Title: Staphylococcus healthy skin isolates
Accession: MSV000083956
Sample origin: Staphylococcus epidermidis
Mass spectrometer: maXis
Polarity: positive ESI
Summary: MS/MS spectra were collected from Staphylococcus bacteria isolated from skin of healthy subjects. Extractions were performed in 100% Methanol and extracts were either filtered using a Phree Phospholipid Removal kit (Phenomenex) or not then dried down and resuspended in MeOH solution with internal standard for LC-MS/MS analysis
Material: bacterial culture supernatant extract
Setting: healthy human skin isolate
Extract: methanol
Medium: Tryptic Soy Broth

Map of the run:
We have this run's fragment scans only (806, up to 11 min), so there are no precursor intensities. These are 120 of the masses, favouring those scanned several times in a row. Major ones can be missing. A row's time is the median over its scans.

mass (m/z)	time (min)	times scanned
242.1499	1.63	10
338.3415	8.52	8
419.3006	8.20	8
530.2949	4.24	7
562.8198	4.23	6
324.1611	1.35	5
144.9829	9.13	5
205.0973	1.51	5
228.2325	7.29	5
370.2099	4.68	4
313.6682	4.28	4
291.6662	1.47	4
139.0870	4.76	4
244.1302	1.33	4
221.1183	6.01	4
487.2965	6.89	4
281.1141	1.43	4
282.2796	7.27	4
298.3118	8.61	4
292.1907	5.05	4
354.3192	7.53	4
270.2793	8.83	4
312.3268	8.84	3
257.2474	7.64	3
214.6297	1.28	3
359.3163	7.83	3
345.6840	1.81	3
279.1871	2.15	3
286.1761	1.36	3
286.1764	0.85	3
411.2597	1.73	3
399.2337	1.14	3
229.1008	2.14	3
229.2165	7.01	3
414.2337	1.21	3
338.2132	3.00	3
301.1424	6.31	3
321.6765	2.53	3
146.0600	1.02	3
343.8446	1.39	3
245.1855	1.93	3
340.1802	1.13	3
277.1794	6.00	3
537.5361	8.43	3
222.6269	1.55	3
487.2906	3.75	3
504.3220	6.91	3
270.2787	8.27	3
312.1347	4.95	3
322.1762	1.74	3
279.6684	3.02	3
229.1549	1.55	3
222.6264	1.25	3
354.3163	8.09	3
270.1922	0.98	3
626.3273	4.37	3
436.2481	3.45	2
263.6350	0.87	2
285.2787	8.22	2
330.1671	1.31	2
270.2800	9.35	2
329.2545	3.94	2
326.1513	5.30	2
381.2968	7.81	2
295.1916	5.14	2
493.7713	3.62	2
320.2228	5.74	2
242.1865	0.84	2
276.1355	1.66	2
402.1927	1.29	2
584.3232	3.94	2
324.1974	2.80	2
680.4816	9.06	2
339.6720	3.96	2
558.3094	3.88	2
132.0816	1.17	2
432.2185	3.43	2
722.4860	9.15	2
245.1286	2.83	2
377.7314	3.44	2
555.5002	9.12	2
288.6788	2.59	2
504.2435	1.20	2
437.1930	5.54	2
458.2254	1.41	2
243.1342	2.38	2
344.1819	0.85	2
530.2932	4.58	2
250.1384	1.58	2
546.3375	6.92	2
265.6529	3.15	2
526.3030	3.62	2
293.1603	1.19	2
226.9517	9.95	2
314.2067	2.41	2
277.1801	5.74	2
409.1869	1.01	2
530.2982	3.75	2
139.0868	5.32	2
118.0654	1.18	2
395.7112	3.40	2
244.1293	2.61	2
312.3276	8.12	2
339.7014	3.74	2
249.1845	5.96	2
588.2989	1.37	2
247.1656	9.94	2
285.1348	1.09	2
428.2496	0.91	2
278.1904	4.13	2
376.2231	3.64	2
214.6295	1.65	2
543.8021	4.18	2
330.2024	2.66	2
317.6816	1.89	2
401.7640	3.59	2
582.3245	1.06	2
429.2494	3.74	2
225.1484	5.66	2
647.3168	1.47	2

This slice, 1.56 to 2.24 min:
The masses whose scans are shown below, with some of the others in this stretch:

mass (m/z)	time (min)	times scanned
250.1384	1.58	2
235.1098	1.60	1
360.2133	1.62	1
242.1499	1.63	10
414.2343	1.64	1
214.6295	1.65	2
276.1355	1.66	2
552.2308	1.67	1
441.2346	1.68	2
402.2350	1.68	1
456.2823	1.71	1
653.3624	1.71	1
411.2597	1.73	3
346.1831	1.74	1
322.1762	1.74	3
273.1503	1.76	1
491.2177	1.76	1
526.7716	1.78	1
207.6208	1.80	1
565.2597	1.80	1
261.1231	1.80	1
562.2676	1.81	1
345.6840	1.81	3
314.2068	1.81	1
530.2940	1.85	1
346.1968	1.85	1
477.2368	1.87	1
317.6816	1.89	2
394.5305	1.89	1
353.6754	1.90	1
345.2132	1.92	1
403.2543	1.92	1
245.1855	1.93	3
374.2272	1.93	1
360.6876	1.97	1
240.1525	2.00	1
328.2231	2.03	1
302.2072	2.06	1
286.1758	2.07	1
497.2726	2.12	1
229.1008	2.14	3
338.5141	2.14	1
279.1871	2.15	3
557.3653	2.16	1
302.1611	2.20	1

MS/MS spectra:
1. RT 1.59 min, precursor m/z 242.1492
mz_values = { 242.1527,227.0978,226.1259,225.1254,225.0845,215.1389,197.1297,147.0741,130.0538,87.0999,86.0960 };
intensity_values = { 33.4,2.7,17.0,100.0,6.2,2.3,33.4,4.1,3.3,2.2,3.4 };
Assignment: Likely CC(C)CC1NC(=O)C(CCC(N)=O)NC1=O or a close isomer (C11H19N3O3, [M+H]+). (p = 0.70). Class: Carboxylic acids and derivatives.
Peak formulas, by exact mass:
- 225.1254 C11H17N2O3+
- 197.1297 C10H17N2O2+

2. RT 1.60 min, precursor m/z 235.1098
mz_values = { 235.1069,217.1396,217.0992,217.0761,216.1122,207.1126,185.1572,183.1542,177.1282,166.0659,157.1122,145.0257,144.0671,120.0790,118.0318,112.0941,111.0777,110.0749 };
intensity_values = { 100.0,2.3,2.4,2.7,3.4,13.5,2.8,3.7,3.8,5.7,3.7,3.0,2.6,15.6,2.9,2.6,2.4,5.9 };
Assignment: Best ion formula, uncertain: C12H15N2O3+. This scan alone may not settle the call.

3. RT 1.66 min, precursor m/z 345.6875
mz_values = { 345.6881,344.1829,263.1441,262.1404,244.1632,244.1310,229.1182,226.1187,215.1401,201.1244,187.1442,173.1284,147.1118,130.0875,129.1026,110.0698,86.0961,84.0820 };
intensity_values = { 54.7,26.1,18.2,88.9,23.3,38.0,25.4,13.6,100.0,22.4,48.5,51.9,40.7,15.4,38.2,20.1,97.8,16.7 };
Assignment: Small ions: 86.0961 C5H12N+, 84.0820 C5H10N+.

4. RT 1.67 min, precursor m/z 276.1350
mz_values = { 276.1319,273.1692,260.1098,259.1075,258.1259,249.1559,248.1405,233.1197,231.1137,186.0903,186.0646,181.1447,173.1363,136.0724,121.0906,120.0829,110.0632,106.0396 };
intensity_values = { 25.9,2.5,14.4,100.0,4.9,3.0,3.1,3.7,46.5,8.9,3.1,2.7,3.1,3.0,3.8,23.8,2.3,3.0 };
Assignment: Tentatively Cyclo(S-Phe-S-Gln), NC(=O)CCC1NC(=O)C(Cc2ccccc2)NC1=O or a related isomer (C14H17N3O3, [M+H]+). (p = 0.62). Class: Carboxylic acids and derivatives.
Peak formulas, by exact mass:
- 276.1319 precursor
- 259.1075 C14H15N2O3+
- 258.1259 C14H16N3O2+
- 231.1137 C13H15N2O2+
- 186.0903 C12H12NO+

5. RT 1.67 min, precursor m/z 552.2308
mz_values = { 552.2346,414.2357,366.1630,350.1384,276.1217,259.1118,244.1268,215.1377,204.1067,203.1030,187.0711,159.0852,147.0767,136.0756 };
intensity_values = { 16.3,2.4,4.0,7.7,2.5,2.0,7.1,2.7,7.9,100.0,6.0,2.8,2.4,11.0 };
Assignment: Tentatively CC(NC(=O)C(N)CC(=O)O)C(=O)NC(Cc1ccc(O)cc1)C(=O)N1CCCC1C(=O)NC(CO)C(=O)O or a related isomer (C24H33N5O10, [M+H]+). (p = 0.51). Class: Polypeptides.
Peak formulas, by exact mass:
- 552.2346 precursor
- 350.1384 C21H20NO4+
- 203.1030 C8H15N2O4+
- 187.0711 C7H11N2O4+
- 136.0756 C8H10NO+

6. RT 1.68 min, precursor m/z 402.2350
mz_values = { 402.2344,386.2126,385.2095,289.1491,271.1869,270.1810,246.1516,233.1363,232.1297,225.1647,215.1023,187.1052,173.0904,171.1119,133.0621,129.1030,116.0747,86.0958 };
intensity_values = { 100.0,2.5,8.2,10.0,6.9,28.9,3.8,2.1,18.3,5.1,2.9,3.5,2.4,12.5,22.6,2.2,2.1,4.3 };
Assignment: Likely formula C17H31N5O6 ([M+H]+, ion C17H32N5O6+). (p = 0.91). Class: Polypeptides. This scan alone may not settle the call.
Peak formulas, by exact mass:
- 402.2344 precursor
- 385.2095 C17H29N4O6+
- 289.1491 C11H21N4O5+
- 270.1810 C13H24N3O3+
- 233.1363 C11H21O5+
- 232.1297 C9H18N3O4+
- 215.1023 C9H15N2O4+
- 171.1119 C8H15N2O2+
- 133.0621 C4H9N2O3+
- 129.1030 C6H13N2O+
- 86.0958 C5H12N+
Possible structures for C17H31N5O6 [M+H]+ (probability):
- CCC(C)C(N)C(=O)NCC(=O)NC(C(=O)NC(CC(N)=O)C(=O)O)C(C)C (in silico) 7%
- CC(C)CC(N)C(=O)NCC(=O)NC(C(=O)NC(CC(N)=O)C(=O)O)C(C)C (in silico) 5%
- something else 88%

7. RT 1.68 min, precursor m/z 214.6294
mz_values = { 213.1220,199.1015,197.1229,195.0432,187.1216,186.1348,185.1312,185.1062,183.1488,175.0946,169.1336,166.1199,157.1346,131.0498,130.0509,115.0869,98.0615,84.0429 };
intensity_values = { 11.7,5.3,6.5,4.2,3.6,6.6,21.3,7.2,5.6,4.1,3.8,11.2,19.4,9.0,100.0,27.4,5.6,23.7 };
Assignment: Unassigned.

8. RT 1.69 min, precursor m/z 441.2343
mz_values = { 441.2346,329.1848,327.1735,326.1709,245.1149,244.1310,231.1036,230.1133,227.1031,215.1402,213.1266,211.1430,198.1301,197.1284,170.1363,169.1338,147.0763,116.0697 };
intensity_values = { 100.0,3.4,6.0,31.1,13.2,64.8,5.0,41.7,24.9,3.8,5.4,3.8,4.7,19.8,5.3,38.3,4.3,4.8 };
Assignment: Likely formula C20H32N4O7 ([M+H]+, ion C20H33N4O7+). (p = 0.80).
Peak formulas, by exact mass:
- 441.2346 precursor
- 326.1709 C15H24N3O5+
- 230.1133 C9H16N3O4+
- 227.1031 C10H15N2O4+
- 213.1266 C15H17O+
- 211.1430 C11H19N2O2+
- 197.1284 C10H17N2O2+
- 169.1338 C9H17N2O+
- 147.0763 C5H11N2O3+
- 116.0697 C5H10NO2+
Possible structures for C20H32N4O7 [M+H]+ (probability):
- CC(C)C(NC(=O)C1CCCN1)C(=O)NC(CCC(=O)O)C(=O)N1CCCC1C(=O)O (in silico) 11%
- something else 89%

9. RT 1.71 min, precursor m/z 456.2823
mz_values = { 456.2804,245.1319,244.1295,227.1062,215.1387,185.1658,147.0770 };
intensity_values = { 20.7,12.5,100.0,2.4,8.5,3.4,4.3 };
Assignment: Best ion formula, uncertain: C21H38N5O6+. (p = 0.81).
Peak formulas, by exact mass:
- 456.2804 precursor
- 244.1295 C10H18N3O4+
- 215.1387 C10H19N2O3+
- 147.0770 C5H11N2O3+

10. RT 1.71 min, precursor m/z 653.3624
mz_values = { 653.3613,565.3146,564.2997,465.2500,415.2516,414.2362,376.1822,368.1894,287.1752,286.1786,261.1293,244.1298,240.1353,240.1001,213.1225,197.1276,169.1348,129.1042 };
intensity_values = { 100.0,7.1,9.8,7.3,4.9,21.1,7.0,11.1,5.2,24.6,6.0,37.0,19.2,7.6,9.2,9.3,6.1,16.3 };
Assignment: Likely formula C29H48N8O9 ([M+H]+, ion C29H49N8O9+). (p = 0.84). Class: Polypeptides.
Peak formulas, by exact mass:
- 653.3613 precursor
- 565.3146 C25H41N8O7+
- 564.2997 C27H42N5O8+
- 169.1348 C9H17N2O+

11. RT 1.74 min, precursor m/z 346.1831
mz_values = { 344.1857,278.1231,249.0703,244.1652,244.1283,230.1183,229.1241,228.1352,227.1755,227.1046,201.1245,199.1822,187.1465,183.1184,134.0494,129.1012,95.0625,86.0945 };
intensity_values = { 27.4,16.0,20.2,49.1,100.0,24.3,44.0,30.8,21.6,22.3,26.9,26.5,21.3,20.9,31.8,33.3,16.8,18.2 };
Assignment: Mass differences fit C5H8 to 278.1231. Small ions: 86.0945 C5H12N+.

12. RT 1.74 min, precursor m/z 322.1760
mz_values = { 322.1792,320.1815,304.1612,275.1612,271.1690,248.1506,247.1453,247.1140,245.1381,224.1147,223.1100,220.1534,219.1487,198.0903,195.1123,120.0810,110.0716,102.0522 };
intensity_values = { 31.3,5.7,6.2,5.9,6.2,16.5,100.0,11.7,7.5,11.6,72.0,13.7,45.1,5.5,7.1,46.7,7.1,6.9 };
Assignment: Best ion formula, uncertain: C16H24N3O4+. (p = 0.58).
Peak formulas, by exact mass:
- 322.1792 precursor
- 247.1453 C14H19N2O2+
- 219.1487 C13H19N2O+
- 198.0903 C13H12NO+
- 195.1123 C10H15N2O2+
- 120.0810 C8H10N+
- 110.0716 C5H8N3+
Possible structures for C16H23N3O4 [M+H]+ (probability):
- Val-Phe-Gly, CC(C)C(N)C(=O)NC(Cc1ccccc1)C(=O)NCC(=O)O 21%
- Phe-Val-Gly, CC(C)C(NC(=O)C(N)Cc1ccccc1)C(=O)NCC(=O)O 17%
- CCCC(N)C(=O)NC(Cc1ccccc1)C(=O)NCC(=O)O (in silico) 4%
- something else 58%

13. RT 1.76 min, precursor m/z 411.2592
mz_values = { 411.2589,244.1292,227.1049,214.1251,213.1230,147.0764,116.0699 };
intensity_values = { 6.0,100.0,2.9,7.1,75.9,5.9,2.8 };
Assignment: Likely CC(C)C(N)C(=O)NC(C(=O)N1CCCC1C(=O)N1CCCC1C(=O)O)C(C)C or a close isomer (C20H34N4O5, [M+H]+). (p = 0.74). Class: Polypeptides.
Peak formulas, by exact mass:
- 411.2589 precursor
- 244.1292 C10H18N3O4+
- 213.1230 C10H17N2O3+
- 147.0764 C5H11N2O3+

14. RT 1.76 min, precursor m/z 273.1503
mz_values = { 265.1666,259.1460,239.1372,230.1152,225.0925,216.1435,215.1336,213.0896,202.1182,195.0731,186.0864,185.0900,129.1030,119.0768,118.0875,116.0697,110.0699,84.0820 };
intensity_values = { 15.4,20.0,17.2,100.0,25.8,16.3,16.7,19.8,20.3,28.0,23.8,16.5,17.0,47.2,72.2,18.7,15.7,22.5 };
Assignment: Small ions: 116.0697 C5H10NO2+, 84.0820 C5H10N+.

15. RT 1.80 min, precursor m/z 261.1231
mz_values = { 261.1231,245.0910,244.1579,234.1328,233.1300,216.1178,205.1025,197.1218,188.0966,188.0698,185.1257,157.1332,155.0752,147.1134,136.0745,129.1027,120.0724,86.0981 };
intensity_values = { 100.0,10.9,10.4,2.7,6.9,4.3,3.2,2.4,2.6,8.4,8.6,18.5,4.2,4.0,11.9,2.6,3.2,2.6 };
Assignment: Ion formula C14H17N2O3+; adduct and structure open. This scan alone may not settle the call.

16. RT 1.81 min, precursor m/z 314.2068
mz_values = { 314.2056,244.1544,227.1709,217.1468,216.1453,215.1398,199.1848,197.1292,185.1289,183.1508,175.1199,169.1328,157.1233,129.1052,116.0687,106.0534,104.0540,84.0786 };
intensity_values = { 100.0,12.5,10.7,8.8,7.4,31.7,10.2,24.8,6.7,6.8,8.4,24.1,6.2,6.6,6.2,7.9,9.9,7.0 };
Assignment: Likely formula C15H27N3O4 ([M+H]+, ion C15H28N3O4+). This scan alone may not settle the call. (p = 0.90).
Peak formulas, by exact mass:
- 314.2056 precursor
- 244.1544 C12H22NO4+
- 215.1398 C10H19N2O3+
- 197.1292 C10H17N2O2+
- 185.1289 C9H17N2O2+
- 183.1508 C10H19N2O+
- 169.1328 C9H17N2O+
- 157.1233 C9H17O2+
- 116.0687 C5H10NO2+
Possible structures for C15H27N3O4 [M+H]+ (probability):
- Pro-Val-Val, CC(C)C(NC(=O)C(NC(=O)C1CCCN1)C(C)C)C(=O)O 42%
- Val-Pro-Val, CC(C)C(N)C(=O)N1CCCC1C(=O)NC(C(=O)O)C(C)C 4%
- something else 54%

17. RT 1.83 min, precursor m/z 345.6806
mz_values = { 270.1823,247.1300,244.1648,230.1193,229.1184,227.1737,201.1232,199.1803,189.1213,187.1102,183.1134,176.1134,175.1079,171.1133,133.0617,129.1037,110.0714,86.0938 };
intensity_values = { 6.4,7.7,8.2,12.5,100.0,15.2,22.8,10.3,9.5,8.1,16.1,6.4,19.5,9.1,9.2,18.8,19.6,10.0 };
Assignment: Small ions: 129.1037 C6H13N2O+.

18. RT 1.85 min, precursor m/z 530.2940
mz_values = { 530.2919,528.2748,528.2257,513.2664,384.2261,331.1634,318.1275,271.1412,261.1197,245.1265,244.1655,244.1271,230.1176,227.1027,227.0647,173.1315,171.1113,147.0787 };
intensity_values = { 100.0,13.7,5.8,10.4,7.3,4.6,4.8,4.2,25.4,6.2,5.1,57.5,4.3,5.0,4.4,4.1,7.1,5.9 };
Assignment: Ion formula C22H40N7O8+; adduct and structure open. (p = 0.91). Class: Polypeptides. This scan alone may not settle the call.
Peak formulas, by exact mass:
- 530.2919 precursor
- 513.2664 C22H37N6O8+
- 384.2261 C17H30N5O5+
- 331.1634 C13H23N4O6+
- 318.1275 C12H20N3O7+
- 261.1197 C9H17N4O5+
- 244.1655 C11H22N3O3+
- 230.1176 C14H16NO2+
- 173.1315 C13H17+

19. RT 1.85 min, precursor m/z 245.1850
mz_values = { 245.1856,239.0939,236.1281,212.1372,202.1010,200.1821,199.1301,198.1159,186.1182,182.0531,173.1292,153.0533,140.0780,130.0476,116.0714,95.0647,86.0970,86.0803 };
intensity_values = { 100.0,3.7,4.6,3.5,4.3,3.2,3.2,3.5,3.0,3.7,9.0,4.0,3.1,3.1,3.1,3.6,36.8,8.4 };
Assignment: Likely formula C12H24N2O3 ([M+H]+, ion C12H25N2O3+). (p = 0.83). Class: Carboxylic acids and derivatives. This scan alone may not settle the call.
Peak formulas, by exact mass:
- 245.1856 precursor
- 173.1292 C8H17N2O2+
- 116.0714 C5H10NO2+
- 86.0970 C5H12N+
Possible structures for C12H24N2O3 [M+H]+ (probability):
- Leucylleucine, CC(C)CC(N)C(=O)NC(CC(C)C)C(=O)O 23%
- H-Leu-Ile-OH, CCC(C)C(NC(=O)C(N)CC(C)C)C(=O)O 5%
- something else 72%

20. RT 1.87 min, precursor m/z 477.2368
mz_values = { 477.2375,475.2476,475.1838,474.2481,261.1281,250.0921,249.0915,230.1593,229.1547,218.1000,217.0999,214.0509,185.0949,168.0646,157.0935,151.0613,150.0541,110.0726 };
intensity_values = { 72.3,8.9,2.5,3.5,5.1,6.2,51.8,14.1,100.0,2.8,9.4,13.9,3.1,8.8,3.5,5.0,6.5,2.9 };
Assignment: Likely formula C20H36N4O7S ([M+H]+, ion C20H37N4O7S+). (p = 0.89). Class: Polypeptides.
Peak formulas, by exact mass:
- 477.2375 precursor
- 229.1547 C11H21N2O3+
- 168.0646 C8H10NO3+
- 150.0541 C8H8NO2+
Possible structures for C20H36N4O7S [M+H]+ (probability):
- CCC(C)C(NC(=O)C1CCCN1C(=O)C(CCS(C)=O)NC(=O)C(N)C(C)O)C(=O)O (in silico) 8%
- CC(C)CC(NC(=O)C1CCCN1C(=O)C(CCS(C)=O)NC(=O)C(N)C(C)O)C(=O)O (in silico) 3%
- something else 89%

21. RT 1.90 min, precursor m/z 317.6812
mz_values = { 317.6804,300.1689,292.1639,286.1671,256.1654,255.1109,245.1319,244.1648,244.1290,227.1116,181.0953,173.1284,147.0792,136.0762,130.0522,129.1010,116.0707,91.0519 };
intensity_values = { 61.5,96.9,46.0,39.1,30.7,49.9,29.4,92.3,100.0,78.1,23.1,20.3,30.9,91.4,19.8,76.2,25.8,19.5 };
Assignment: Small ions: 116.0707 C5H10NO2+.

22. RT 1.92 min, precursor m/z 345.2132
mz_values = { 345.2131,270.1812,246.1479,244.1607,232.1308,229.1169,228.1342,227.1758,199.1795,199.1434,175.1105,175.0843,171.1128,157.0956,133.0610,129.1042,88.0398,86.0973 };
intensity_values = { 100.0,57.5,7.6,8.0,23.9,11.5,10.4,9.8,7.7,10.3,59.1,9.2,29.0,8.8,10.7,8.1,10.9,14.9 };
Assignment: Mass differences fit C2H5NO2 to 270.1812. Small ions: 88.0398 C3H6NO2+, 86.0973 C5H12N+.

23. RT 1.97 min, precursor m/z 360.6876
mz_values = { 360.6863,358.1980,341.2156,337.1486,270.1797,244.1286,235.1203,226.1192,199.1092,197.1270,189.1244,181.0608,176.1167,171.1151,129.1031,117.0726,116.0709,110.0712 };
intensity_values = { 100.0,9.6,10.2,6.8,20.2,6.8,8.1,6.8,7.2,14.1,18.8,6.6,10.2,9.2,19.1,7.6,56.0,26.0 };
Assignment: Small ions: 116.0709 C5H10NO2+.

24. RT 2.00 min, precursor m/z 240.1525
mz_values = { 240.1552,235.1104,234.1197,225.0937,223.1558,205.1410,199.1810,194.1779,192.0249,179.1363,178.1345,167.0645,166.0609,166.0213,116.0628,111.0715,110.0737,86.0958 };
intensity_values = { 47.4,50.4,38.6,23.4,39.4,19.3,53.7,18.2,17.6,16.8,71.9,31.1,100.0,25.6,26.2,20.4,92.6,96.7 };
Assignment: Small ions: 86.0958 C5H12N+.

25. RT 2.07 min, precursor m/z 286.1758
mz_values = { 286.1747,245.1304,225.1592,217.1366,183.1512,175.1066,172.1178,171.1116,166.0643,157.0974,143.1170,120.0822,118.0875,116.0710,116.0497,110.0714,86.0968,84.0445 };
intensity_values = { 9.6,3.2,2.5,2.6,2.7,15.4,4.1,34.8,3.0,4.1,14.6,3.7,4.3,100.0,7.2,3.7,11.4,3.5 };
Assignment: Likely formula C13H23N3O4 ([M+H]+, ion C13H24N3O4+). This scan alone may not settle the call. (p = 0.89).
Peak formulas, by exact mass:
- 286.1747 precursor
- 175.1066 C7H15N2O3+
- 171.1116 C8H15N2O2+
- 157.0974 C7H13N2O2+
- 143.1170 C7H15N2O+
- 118.0875 C5H12NO2+
- 116.0710 C5H10NO2+
- 116.0497 C8H6N+
- 86.0968 C5H12N+
Possible structures for C13H23N3O4 [M+H]+ (probability):
- Ile-Gly-Pro, CCC(C)C(N)C(=O)NCC(=O)N1CCCC1C(=O)O 7%
- CC(C)CC(N)C(=O)NCC(=O)N1CCCC1C(=O)O 6%
- something else 87%

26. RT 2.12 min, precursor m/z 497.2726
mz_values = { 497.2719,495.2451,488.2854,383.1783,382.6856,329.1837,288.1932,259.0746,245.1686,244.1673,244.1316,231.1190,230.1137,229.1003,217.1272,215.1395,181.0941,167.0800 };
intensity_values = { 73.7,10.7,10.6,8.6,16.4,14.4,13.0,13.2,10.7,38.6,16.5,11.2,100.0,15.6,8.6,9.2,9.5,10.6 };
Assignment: Likely formula C22H36N6O7 ([M+H]+, ion C22H37N6O7+). This scan alone may not settle the call. (p = 0.78).
Peak formulas, by exact mass:
- 497.2719 precursor
- 230.1137 C9H16N3O4+
- 217.1272 C8H17N4O3+
- 215.1395 C10H19N2O3+
Possible structures for C22H36N6O7 [M+H]+ (probability):
- CCC(C)C(NC(=O)C1CCCN1C(=O)CN)C(=O)N1CCCC1C(=O)NC(CC(N)=O)C(=O)O 12%
- CCC(C)C(NC(=O)CNC(=O)C1CCCN1)C(=O)N1CCCC1C(=O)NC(CC(N)=O)C(=O)O (in silico) 3%
- something else 85%

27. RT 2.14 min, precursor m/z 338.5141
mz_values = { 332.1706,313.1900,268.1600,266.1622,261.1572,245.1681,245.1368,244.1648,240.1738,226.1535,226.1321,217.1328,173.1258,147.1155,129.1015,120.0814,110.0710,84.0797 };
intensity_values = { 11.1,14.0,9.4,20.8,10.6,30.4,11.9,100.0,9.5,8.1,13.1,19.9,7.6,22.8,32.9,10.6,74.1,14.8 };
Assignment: Small ions: 84.0797 C5H10N+.

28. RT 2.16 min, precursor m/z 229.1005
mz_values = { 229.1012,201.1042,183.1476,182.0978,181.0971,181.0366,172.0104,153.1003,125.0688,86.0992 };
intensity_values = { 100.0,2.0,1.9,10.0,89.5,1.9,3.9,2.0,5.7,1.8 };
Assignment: Tentatively cyclo(methionylpropyl), CSCCC1NC(=O)C2CCCN2C1=O or a related isomer (C10H16N2O2S, [M+H]+). (p = 0.58).
Peak formulas, by exact mass:
- 229.1012 precursor
- 181.0971 C9H13N2O2+

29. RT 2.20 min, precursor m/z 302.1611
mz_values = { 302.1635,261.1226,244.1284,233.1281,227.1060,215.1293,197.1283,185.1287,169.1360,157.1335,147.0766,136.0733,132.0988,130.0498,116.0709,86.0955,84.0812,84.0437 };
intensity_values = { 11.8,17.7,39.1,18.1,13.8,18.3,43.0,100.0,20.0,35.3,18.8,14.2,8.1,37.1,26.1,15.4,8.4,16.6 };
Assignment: Small ions: 116.0709 C5H10NO2+, 86.0955 C5H12N+, 84.0812 C5H10N+.

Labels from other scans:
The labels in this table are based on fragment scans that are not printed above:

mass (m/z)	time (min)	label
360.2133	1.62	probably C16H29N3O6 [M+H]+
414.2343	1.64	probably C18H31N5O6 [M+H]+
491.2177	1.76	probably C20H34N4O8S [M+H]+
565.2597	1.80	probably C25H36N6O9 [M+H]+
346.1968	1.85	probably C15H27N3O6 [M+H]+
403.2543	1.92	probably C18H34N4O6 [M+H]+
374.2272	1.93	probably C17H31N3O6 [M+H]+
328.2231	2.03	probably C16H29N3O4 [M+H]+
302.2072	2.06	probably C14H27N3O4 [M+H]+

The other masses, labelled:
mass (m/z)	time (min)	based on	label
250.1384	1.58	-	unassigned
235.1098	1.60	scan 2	tentatively C12H15N2O3+
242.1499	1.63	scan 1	likely CC(C)CC1NC(=O)C(CCC(N)=O)NC1=O or an isomer, C11H19N3O3 [M+H]+
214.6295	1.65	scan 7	unassigned
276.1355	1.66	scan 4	tentatively Cyclo(S-Phe-S-Gln) or an isomer, C14H17N3O3 [M+H]+
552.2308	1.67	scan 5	tentatively CC(NC(=O)C(N)CC(=O)O)C(=O)NC(Cc1ccc(O)cc1)C(=O)N1CCCC1C(=O)NC(CO)C(=O)O or an isomer, C24H33N5O10 [M+H]+
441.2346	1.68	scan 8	probably C20H32N4O7 [M+H]+
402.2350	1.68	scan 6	probably C17H31N5O6 [M+H]+
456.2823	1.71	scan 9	tentatively C21H38N5O6+
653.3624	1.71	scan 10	probably C29H48N8O9 [M+H]+
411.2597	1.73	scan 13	likely CC(C)C(N)C(=O)NC(C(=O)N1CCCC1C(=O)N1CCCC1C(=O)O)C(C)C or an isomer, C20H34N4O5 [M+H]+
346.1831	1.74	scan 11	unassigned
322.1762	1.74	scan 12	tentatively C16H24N3O4+
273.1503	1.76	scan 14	unassigned
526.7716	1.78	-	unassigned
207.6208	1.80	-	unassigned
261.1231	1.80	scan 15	probably C14H17N2O3+
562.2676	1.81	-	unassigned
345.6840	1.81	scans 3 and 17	unassigned
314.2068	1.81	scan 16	probably C15H27N3O4 [M+H]+
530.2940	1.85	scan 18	probably C22H40N7O8+
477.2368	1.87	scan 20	probably C20H36N4O7S [M+H]+
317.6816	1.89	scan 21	unassigned
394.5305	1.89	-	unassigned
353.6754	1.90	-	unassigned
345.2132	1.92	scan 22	unassigned
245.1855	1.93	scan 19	probably C12H24N2O3 [M+H]+
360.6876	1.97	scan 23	unassigned
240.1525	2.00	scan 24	unassigned
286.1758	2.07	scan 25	probably C13H23N3O4 [M+H]+
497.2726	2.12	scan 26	probably C22H36N6O7 [M+H]+
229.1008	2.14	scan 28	tentatively cyclo(methionylpropyl) or an isomer, C10H16N2O2S [M+H]+
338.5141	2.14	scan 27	unassigned
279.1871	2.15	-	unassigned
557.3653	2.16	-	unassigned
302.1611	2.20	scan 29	unassigned